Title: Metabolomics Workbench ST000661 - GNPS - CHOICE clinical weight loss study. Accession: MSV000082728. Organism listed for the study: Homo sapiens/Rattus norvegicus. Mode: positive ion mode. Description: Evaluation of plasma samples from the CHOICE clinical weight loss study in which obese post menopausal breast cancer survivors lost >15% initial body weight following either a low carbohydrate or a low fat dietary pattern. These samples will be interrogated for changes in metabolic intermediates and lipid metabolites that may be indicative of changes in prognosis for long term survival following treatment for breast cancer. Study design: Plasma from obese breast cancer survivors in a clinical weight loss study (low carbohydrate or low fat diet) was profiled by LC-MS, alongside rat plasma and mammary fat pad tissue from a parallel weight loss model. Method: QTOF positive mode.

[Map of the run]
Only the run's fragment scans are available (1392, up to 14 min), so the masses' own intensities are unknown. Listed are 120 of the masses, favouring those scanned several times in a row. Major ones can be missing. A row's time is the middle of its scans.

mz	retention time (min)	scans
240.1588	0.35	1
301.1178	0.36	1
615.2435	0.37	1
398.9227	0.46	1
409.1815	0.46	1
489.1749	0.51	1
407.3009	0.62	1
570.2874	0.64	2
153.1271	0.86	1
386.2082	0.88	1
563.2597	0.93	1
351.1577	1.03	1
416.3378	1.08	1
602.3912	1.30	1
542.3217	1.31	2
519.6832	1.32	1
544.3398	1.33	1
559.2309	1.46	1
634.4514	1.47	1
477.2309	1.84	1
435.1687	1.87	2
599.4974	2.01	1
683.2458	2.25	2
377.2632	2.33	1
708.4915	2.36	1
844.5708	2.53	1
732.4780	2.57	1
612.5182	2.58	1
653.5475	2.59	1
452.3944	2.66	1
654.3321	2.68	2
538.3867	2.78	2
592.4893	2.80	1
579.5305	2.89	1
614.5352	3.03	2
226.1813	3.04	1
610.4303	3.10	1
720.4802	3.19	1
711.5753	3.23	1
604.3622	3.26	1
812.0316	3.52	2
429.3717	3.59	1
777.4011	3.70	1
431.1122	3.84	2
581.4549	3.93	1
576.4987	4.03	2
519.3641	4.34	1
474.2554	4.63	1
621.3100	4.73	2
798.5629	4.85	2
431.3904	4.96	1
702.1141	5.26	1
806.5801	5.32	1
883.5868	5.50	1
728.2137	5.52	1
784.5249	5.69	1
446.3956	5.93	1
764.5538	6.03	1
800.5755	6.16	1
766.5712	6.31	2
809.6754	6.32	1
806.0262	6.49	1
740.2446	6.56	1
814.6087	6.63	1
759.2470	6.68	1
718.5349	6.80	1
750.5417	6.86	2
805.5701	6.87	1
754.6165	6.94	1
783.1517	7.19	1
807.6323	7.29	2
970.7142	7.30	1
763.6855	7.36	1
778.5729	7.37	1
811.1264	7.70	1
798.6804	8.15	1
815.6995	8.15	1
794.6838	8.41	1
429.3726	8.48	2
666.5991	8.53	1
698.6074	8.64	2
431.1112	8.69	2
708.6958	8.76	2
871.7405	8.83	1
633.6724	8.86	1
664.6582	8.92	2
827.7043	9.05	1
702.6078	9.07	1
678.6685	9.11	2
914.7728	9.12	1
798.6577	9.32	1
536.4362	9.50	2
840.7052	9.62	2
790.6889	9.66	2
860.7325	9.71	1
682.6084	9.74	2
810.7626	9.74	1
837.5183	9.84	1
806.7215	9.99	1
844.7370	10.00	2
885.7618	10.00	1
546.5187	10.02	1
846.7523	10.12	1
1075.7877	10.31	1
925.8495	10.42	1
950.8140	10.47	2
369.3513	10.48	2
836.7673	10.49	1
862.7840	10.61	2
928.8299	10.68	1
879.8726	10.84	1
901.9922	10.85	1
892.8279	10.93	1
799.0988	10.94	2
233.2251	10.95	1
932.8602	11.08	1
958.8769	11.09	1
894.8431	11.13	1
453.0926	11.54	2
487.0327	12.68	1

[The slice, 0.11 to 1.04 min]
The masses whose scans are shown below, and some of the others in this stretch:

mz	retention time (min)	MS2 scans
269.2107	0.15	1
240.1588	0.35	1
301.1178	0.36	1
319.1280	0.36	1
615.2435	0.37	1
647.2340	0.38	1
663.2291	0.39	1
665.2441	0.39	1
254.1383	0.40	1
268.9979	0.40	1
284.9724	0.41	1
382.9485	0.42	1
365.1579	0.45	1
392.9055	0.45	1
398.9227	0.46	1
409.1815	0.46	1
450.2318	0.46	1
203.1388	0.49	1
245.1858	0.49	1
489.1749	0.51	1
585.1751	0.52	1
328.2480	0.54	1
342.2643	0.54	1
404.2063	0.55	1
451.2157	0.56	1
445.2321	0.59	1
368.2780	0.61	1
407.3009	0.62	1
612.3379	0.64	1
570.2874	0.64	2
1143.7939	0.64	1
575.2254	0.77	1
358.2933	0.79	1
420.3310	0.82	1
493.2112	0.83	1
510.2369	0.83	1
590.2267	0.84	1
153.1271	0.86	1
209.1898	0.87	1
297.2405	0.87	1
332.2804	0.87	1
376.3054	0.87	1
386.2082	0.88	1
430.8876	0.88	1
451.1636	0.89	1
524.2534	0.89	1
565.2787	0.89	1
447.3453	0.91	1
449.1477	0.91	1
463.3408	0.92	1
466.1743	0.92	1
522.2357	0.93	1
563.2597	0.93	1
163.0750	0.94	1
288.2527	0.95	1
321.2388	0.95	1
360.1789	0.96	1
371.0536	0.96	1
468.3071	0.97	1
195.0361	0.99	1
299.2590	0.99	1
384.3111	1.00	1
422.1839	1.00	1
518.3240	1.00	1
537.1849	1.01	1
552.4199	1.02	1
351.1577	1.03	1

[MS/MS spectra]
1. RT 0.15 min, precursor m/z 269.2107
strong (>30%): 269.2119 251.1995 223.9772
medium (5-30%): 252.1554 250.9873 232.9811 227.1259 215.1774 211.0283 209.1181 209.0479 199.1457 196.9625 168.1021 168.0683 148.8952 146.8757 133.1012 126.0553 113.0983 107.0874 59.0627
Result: Tentative composition C16H29O3+. Another ion of the same compound would help confirm this.

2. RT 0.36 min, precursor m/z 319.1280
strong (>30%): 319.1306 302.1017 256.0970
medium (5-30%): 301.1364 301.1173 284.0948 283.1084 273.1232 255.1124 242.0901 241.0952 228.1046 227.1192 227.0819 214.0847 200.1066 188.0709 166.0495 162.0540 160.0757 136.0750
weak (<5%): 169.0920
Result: Ion formula C16H19N2O5+; adduct and structure open. Possibly formed in the source. Estimated probability 0.98.
Fragment ions: 319.1306 = precursor; 302.1017 = C16H16NO5+ (NH3 lost); 301.1173 = C16H17N2O4+ (H2O lost); 283.1084 = C16H15N2O3+ (2 H2O lost); 273.1232 = C15H17N2O3+ (CH2O2 lost); 256.0970 = C15H14NO3+ (CH5NO2 lost); 255.1124 = C15H15N2O2+ (CH2O2 + H2O lost); 241.0952 = C11H15NO5+•; 227.1192 = C14H15N2O+ (C2H4O4 lost); 227.0819 = C13H11N2O2+ (C3H8O3 lost); 214.0847 = C10H14O5+•; 200.1066 = C13H14NO+; 188.0709 = C11H10NO2+; 166.0495 = C8H8NO3+; 160.0757 = C10H10NO+; 136.0750 = C8H10NO+

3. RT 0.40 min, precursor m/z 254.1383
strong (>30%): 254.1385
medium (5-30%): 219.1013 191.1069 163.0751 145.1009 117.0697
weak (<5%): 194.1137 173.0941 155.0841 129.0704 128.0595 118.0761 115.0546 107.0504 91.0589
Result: Best structure, with high confidence: Ibuprofen carboxy acid, CC(Cc1ccc(C(C)C(=O)O)cc1)C(=O)O (C13H16O4, [M+NH4]+). Estimated probability 0.99. Likely class: Phenylpropanoic acids.
Fragment ions: 254.1385 = precursor; 219.1013 = C13H15O3+ (H2O + NH3 lost); 191.1069 = C12H15O2+ (CH5NO2 lost); 163.0751 = C10H11O2+ (C3H9NO2 lost); 145.1009 = C11H13+; 129.0704 = C10H9+; 117.0697 = C9H9+
Chance of each structure for C13H16O4 [M+NH4]+: 0.99 Ibuprofen carboxy acid, CC(Cc1ccc(C(C)C(=O)O)cc1)C(=O)O; 0.01 something else

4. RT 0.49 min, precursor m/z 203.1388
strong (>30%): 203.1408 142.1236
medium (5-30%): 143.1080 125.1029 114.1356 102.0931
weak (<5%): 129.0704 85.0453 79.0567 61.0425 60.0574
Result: Low-mass fragments fit 142.1236 C8H16NO+.

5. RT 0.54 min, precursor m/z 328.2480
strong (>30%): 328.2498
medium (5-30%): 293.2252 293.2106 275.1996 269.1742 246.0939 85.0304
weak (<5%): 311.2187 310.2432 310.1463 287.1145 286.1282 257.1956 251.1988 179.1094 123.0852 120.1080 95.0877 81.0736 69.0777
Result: Tentative composition C18H34NO4+.

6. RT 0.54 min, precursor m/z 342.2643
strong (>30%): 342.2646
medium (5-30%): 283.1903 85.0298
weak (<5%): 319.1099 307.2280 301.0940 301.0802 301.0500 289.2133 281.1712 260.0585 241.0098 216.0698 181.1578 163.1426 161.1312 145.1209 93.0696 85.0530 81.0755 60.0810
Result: [M+H]+ of CAR 12:1, C19H35NO4 (rule-based lipid annotation).
Fragment ions: 342.2646 = precursor; 307.2280 = C19H31O3+ (H2O + NH3 lost); 283.1903 = C16H27O4+ (C3H9N lost); 60.0810 = C3H10N+

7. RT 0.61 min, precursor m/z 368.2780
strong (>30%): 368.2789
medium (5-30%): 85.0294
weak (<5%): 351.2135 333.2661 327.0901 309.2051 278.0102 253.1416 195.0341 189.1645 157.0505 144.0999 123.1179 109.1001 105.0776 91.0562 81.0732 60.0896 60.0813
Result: [M+H]+ of CAR 14:2, C21H37NO4 (rule-based lipid annotation).
Fragment ions: 368.2789 = precursor; 309.2051 = C18H29O4+ (C3H9N lost); 189.1645 = C14H21+; 157.0505 = C7H9O4+; 123.1179 = C9H15+; 85.0294 = C4H5O2+; 60.0813 = C3H10N+

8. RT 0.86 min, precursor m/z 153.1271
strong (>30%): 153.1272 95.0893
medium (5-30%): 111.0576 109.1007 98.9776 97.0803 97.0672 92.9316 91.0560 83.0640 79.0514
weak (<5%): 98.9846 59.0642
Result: Ion C10H17O+, likely [M+H]+ of C10H16O; structure open.

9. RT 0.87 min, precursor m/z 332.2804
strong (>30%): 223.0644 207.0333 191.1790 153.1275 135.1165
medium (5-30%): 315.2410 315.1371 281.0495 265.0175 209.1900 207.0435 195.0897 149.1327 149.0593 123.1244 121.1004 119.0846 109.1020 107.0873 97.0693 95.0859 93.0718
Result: Low-mass fragments fit 121.1004 C9H13+, 109.1020 C8H13+, 95.0859 C7H11+.

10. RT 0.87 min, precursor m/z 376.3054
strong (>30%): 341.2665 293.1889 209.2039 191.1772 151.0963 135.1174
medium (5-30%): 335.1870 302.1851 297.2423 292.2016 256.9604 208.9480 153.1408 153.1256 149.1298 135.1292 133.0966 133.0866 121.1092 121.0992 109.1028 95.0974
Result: Tentative composition C20H42NO5+.

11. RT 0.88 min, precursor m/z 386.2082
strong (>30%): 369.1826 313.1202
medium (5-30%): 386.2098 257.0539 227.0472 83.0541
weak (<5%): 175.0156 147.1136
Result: Tentative composition C19H33NO5P+. Estimated probability 0.57.
Fragment ions: 386.2098 = precursor; 369.1826 = C19H30O5P+ (NH3 lost); 313.1202 = C15H22O5P+ (C4H11N lost); 227.0472 = C10H12O4P+; 175.0156 = C6H8O4P+

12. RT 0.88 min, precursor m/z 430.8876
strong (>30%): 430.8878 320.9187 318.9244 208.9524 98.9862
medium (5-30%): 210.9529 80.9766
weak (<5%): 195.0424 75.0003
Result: Reads as inorganic or metal-containing ion. Estimated probability 0.80.

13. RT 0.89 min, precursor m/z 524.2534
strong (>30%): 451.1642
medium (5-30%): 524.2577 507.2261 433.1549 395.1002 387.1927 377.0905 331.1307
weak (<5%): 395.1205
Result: Unassigned.

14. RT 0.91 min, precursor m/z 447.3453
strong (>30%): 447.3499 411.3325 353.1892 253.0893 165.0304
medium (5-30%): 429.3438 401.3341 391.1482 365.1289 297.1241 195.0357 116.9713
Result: Tentative composition C28H47O4+. The call may need more than this one scan.

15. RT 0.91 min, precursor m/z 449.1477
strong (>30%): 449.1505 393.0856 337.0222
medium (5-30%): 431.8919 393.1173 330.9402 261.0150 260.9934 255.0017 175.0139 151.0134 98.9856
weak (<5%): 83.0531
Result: Tentative composition C19H31O8P2+. A better scan would help confirm this. Estimated probability 0.71.
Fragment ions: 449.1505 = precursor; 393.0856 = C15H23O8P2+ (C4H8 lost); 337.0222 = C11H15O8P2+; 260.9934 = C5H11O8P2+
Chance of each structure for C19H30O8P2 [M+H]+: 0.32 CC(C)(C)c1ccc(OP2(=O)OCC3(COP(=O)(O)OC3)CO2)c(C(C)(C)C)c1; 0.68 something else

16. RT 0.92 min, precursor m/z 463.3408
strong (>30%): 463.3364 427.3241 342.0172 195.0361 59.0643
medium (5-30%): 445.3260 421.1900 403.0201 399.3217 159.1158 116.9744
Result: Tentative composition C28H47O5+. A better scan would help confirm this.

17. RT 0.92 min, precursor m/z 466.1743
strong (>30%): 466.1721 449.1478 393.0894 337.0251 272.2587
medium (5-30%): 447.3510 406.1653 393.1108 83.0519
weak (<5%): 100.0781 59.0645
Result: Tentative composition C19H34NO8P2+. Another ion of the same compound would help confirm this. Estimated probability 0.56.
Fragment ions: 466.1721 = precursor; 449.1478 = C19H31O8P2+ (NH3 lost); 393.1108 = C15H25NO7P2+•; 337.0251 = C11H15O8P2+; 272.2587 = C16H34NO2+

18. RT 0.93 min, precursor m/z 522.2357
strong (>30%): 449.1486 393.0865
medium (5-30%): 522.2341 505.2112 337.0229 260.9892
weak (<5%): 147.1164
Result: Ranked ion formulas (unconfirmed): C23H40NO10S+ 0.57; C23H42NO8P2+ 0.10. The first would be C23H36O10S as [M+NH4]+. If C23H40NO10S+: fragment formulas: 505.2112 C23H37O10S+, 449.1486 C19H29O10S+, 393.0865 C15H21O10S+, 337.0229 C11H13O10S+, 260.9892 C8H5O10+.

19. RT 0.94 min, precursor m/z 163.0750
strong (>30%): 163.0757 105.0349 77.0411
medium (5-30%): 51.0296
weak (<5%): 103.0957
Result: Tentative composition C10H11O2+. A better scan would help confirm this.

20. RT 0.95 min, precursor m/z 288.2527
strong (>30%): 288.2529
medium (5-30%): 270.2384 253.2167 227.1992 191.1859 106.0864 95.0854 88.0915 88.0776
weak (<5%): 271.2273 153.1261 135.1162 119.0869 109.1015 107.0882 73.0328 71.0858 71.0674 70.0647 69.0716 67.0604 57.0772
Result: Ion formula C16H34NO3+; adduct and structure open. A better scan would help confirm this.

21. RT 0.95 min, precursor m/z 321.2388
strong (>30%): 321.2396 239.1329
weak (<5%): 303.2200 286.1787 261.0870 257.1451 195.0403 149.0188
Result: Tentative composition C18H34NaO3+. Another ion of the same compound would help confirm this.

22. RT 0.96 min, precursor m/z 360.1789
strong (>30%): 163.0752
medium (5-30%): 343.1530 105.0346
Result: [M+NH4]+ of C20H22O5; a weak lead is Di(propylene glycol) dibenzoate, CC(COCC(C)OC(=O)c1ccccc1)OC(=O)c1ccccc1 or something close to it. Estimated probability 0.58.
Fragment ions: 343.1530 = C20H23O5+ (NH3 lost); 163.0752 = C10H11O2+
Chance of each structure for C20H22O5 [M+NH4]+: 0.40 Di(propylene glycol) dibenzoate, CC(COCC(C)OC(=O)c1ccccc1)OC(=O)c1ccccc1; 0.08 3-(3-benzoyloxypropoxy)propyl benzoate, O=C(OCCCOCCCOC(=O)c1ccccc1)c1ccccc1; 0.04 2-(2-benzoyloxypropoxy)propyl benzoate, CC(COC(=O)c1ccccc1)OCC(C)OC(=O)c1ccccc1; 0.03 2-(1-benzoyloxypropan-2-yloxy)propyl benzoate, CC(COC(=O)c1ccccc1)OC(C)COC(=O)c1ccccc1; 0.45 something else

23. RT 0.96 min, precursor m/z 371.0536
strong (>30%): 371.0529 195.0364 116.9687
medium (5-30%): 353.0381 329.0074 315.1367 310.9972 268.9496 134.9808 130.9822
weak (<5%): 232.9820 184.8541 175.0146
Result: Reads as metal adduct ion. Estimated probability 0.78.

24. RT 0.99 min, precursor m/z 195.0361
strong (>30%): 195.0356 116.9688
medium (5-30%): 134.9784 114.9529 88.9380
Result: Reads as inorganic or metal-containing ion. Estimated probability 0.80.

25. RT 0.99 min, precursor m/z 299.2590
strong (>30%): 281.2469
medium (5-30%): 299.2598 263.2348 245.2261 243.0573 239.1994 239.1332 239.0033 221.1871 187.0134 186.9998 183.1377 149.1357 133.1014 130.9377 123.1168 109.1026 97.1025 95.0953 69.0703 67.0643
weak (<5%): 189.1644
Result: Ion C18H35O3+, likely [M+H]+ of C18H34O3; structure open. A better scan would help confirm this. Estimated probability 0.84.
Fragment ions: 299.2598 = precursor; 281.2469 = C18H33O2+ (H2O lost); 245.2261 = C18H29+ (3 H2O lost); 183.1377 = C11H19O2+; 133.1014 = C10H13+; 123.1168 = C9H15+; 69.0703 = C5H9+
Chance of each structure: 0.06 10-Oxooctadecanoic acid, CCCCCCCCC(=O)CCCCCCCCC(=O)O as [M+H]+; 0.03 12-Oxooctadecanoic acid, CCCCCCC(=O)CCCCCCCCCCC(=O)O as [M+H]+; 0.03 9,10-Dihydroxystearic acid, CCCCCCCCC(O)C(O)CCCCCCCC(=O)O as [M+H-H2O]+; 0.88 something else

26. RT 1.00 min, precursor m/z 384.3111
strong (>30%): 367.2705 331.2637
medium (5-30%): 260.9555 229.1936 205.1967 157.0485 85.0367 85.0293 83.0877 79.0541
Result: Ranked ion formulas (unconfirmed): C22H42NO4+ 0.54. The first would be C22H41NO4 as [M+H]+. If C22H42NO4+: assigned ions: 331.2637 C22H35O2+, 85.0293 C4H5O2+, 79.0541 C6H7+.

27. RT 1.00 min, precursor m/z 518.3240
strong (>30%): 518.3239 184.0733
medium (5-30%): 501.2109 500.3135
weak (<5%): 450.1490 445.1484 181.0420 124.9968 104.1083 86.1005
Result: Lipid: LPC 18:3 (C26H48NO7P, [M+H]+).
Fragment ions: 518.3239 = precursor; 500.3135 = C26H47NO6P+ (H2O lost); 184.0733 = C5H15NO4P+

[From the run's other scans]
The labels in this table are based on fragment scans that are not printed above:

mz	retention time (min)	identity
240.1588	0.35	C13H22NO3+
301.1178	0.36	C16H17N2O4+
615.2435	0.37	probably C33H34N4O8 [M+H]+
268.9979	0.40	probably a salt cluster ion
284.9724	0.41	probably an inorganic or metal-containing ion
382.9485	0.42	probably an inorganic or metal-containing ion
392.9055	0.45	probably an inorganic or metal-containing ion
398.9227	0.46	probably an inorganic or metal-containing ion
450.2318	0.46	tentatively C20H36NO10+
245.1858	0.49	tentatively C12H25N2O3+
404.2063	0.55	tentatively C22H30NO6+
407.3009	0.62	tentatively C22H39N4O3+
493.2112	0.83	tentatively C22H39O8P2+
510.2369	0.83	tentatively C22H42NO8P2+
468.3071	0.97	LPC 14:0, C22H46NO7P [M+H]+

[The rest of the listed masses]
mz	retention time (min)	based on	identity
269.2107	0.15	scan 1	tentatively C16H29O3+
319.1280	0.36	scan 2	C16H19N2O5+
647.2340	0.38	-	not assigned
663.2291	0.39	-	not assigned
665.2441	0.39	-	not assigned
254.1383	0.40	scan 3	Ibuprofen carboxy acid, C13H16O4 [M+NH4]+
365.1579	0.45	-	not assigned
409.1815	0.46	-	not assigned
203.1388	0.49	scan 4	not assigned
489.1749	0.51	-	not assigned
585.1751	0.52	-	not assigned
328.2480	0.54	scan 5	tentatively C18H34NO4+
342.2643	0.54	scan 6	CAR 12:1, C19H35NO4 [M+H]+
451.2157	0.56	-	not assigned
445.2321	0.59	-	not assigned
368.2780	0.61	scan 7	CAR 14:2, C21H37NO4 [M+H]+
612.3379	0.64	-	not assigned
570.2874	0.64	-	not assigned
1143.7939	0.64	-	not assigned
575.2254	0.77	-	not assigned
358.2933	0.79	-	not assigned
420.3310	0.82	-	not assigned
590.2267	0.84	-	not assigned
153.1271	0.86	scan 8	probably C10H16O [M+H]+
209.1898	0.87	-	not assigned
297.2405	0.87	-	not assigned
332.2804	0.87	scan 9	not assigned
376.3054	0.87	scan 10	tentatively C20H42NO5+
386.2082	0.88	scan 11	tentatively C19H33NO5P+
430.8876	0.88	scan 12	probably an inorganic or metal-containing ion
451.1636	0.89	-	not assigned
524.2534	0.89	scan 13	not assigned
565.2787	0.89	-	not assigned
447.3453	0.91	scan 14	tentatively C28H47O4+
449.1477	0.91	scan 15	tentatively C19H31O8P2+
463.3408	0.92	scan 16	tentatively C28H47O5+
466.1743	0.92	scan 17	tentatively C19H34NO8P2+
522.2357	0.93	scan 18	not assigned
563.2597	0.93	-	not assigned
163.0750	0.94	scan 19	tentatively C10H11O2+
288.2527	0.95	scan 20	probably C16H34NO3+
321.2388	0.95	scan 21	tentatively C18H34NaO3+
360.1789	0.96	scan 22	tentatively Di(propylene glycol) dibenzoate or an isomer, C20H22O5 [M+NH4]+, usually a lab contaminant
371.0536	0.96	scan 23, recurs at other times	probably a metal adduct ion (perhaps background, or a peak's tail)
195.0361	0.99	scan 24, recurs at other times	probably an inorganic or metal-containing ion (perhaps background, or a peak's tail)
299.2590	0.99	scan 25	probably C18H34O3 [M+H]+
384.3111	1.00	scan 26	not assigned
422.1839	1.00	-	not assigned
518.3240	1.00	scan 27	LPC 18:3, C26H48NO7P [M+H]+
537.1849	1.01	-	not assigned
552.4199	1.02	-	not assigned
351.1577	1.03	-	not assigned